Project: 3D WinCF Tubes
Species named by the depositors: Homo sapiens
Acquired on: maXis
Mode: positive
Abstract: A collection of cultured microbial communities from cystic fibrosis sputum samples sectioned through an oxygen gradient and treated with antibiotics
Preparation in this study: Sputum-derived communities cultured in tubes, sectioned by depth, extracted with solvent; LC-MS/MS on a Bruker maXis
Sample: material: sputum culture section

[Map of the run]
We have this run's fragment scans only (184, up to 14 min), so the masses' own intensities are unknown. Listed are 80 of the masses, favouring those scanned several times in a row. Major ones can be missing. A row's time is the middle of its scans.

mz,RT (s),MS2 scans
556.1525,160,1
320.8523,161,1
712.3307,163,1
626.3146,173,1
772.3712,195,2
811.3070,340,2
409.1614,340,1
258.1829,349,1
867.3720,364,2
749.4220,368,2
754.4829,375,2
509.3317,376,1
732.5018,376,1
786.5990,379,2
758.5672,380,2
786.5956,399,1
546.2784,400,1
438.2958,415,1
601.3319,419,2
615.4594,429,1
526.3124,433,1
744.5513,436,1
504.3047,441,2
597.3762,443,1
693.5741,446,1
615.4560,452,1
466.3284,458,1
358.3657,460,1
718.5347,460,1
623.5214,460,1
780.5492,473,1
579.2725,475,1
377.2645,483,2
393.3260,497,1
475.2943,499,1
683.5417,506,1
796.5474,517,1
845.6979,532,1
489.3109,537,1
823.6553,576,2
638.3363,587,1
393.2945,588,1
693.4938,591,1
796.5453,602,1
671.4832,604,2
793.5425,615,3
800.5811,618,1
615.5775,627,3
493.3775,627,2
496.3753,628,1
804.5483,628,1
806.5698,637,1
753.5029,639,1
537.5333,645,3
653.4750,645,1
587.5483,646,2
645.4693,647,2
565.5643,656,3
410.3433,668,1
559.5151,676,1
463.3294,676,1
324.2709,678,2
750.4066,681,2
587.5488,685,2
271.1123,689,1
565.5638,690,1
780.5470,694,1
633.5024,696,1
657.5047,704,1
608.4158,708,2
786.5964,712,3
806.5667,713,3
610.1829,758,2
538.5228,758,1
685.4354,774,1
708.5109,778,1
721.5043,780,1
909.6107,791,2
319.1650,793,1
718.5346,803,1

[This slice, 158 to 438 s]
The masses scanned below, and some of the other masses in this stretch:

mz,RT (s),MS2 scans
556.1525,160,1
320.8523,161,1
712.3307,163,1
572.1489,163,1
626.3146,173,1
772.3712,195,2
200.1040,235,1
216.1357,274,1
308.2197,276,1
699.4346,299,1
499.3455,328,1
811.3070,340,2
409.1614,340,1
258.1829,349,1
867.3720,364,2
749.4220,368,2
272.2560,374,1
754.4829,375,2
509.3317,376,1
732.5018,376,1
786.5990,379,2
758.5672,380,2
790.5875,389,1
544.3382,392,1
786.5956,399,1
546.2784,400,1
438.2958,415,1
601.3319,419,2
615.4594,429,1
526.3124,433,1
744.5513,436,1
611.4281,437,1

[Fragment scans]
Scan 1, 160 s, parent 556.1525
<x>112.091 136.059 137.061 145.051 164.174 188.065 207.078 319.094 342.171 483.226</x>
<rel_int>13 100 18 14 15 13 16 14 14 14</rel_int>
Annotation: Best ion formula, uncertain: C20H27N7O10P+. A better scan would help confirm this.
Peak formulas, by exact mass: 145.051 C7H5N4+
Structure candidates for C20H26N7O10P [M+H]+, most likely first: Cc1cn(C2CC(OP(=O)(O)OCC3OC(n4cnc5c(N)ncnc54)CC3O)C(CO)O2)c(=O)[nH]c1=O (21%) | Cc1cn(C2CC(O)C(COP(=O)(O)OCC3OC(n4cnc5c(N)ncnc54)CC3O)O2)c(=O)[nH]c1=O (4%) | Cc1cn(C2CC(O)C(COP(=O)(O)OC3CC(n4cnc5c(N)ncnc54)OC3CO)O2)c(=O)[nH]c1=O (3%) | Cc1cn(C2CC(O)C(COP(=O)(O)OC3CC(n4cnc5cnc(N)nc54)OC3CO)O2)c(=O)[nH]c1=O (3%) | other (69%)

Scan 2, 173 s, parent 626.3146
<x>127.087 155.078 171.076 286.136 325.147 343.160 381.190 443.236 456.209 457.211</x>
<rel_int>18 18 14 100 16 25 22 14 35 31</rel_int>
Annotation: Best ion formula, uncertain: C27H44N7O10+. The call may need more than this one scan.
Peak formulas, by exact mass: 127.087 C6H11N2O+ | 171.076 C7H11N2O3+ | 286.136 C7H20N5O7+
Structure candidates for C27H43N7O10 [M+H]+, most likely first: CC(C)C(N)C(=O)NCC(=O)N1CCCC1C(=O)N1CC(O)CC1C(=O)NCC(=O)N1CCCC1C(=O)NC(CO)C(=O)O (in silico) (11%) | other (89%)

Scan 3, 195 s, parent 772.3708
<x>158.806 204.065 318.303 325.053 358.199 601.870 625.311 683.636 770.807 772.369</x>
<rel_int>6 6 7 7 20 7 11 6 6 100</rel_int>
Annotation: C33H54N7O14+; most likely C33H53N7O14 as [M+H]+. No structure assigned. A better scan would help confirm this.
Peak formulas, by exact mass: 204.065 C11H10NO3+ | 772.369 C33H54N7O14+ precursor

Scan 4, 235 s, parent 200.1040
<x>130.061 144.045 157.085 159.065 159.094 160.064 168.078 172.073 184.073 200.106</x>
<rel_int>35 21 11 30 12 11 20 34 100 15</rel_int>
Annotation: Neutral losses: C2H4 to 172.073, CH4O to 168.078. Tentative formulas, best first: C6H19NO4P+, score 0.18.

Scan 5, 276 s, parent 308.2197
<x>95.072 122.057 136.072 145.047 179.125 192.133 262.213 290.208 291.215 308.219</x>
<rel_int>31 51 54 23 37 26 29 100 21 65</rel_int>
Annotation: Best ion formula, uncertain: C18H30NO3+. A better scan would help confirm this. Some main peaks are unassigned, so the spectrum may be mixed.

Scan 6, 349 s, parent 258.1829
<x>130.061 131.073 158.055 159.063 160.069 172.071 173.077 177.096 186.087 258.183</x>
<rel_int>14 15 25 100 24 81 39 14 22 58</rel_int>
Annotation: Composition C17H24NO+; not identified further. A better scan would help confirm this. Some main peaks are unassigned, so the spectrum may be mixed.

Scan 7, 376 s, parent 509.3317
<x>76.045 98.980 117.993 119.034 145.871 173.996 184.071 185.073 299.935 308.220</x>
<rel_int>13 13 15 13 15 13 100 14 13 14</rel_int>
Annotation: Best ion formula, uncertain: C24H50N2O7P+. A better scan would help confirm this.

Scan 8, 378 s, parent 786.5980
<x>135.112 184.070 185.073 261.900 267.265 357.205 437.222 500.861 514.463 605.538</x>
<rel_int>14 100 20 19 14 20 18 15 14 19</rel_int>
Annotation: Best ion formula, uncertain: C44H85NO8P+.

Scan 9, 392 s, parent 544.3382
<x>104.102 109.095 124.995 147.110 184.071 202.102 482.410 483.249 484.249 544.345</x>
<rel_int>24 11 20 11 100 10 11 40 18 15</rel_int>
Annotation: Likely the lipid LPC 20:4 (C28H50NO7P, [M+H]+).

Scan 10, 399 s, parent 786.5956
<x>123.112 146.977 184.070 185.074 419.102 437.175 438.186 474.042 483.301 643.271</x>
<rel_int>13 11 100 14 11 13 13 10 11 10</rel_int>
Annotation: Composition C44H85NO8P+; not identified further. A better scan would help confirm this.

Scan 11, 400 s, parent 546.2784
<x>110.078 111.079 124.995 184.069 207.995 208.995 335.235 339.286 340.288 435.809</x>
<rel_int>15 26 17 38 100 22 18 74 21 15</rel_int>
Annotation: Best ion formula, uncertain: C24H46NNaO9P+. A better scan would help confirm this.

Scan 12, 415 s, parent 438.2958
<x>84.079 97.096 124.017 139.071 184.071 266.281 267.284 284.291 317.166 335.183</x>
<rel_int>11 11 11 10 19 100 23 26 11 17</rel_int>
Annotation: Tentatively the lipid LPE O-16:1 (C21H44NO6P, [M+H]+). A better scan would help confirm this.
Peak formulas, by exact mass: 84.079 C5H10N+ | 266.281 C18H36N+

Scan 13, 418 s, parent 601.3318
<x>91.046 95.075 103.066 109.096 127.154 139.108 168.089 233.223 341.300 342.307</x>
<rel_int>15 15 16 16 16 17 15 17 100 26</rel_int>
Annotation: Best ion formula, uncertain: C27H54O12P+. A better scan would help confirm this. Some main peaks are unassigned, so the spectrum may be mixed.

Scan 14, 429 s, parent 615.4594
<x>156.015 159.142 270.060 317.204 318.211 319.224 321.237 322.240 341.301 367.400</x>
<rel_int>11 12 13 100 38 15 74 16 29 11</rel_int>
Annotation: Best ion formula, uncertain: C36H64NaO6+. A better scan would help confirm this. Some main peaks are unassigned, so the spectrum may be mixed.

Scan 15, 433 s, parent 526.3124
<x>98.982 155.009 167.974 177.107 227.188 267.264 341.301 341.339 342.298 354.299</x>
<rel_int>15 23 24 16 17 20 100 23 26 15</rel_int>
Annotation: Best ion formula, uncertain: C24H49NO9P+.

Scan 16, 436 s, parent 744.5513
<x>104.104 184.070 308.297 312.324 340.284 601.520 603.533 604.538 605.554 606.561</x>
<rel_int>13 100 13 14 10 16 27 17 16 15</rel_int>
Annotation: Best ion formula, uncertain: C41H79NO8P+.

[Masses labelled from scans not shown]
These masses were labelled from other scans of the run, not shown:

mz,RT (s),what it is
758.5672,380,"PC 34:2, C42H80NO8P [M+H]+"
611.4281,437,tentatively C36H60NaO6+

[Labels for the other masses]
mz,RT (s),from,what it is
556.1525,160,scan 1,tentatively C20H27N7O10P+
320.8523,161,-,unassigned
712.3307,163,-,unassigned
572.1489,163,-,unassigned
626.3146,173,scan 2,tentatively C27H44N7O10+
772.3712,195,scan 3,probably C33H53N7O14 [M+H]+
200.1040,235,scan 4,unassigned
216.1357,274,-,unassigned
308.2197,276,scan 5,tentatively C18H30NO3+ (the spectrum may be mixed)
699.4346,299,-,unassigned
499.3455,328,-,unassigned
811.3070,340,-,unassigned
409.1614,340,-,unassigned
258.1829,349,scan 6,probably C17H24NO+ (the spectrum may be mixed)
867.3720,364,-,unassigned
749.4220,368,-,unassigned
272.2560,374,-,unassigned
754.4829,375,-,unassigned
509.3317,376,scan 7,tentatively C24H50N2O7P+
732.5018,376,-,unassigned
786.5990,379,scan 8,tentatively C44H85NO8P+
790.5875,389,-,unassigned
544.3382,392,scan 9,"likely LPC 20:4, C28H50NO7P [M+H]+"
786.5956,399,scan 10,probably C44H85NO8P+
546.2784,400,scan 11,tentatively C24H46NNaO9P+
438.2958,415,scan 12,"tentatively LPE O-16:1, C21H44NO6P [M+H]+"
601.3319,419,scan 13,tentatively C27H54O12P+ (the spectrum may be mixed)
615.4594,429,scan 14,tentatively C36H64NaO6+ (the spectrum may be mixed)
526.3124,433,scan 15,tentatively C24H49NO9P+
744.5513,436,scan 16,tentatively C41H79NO8P+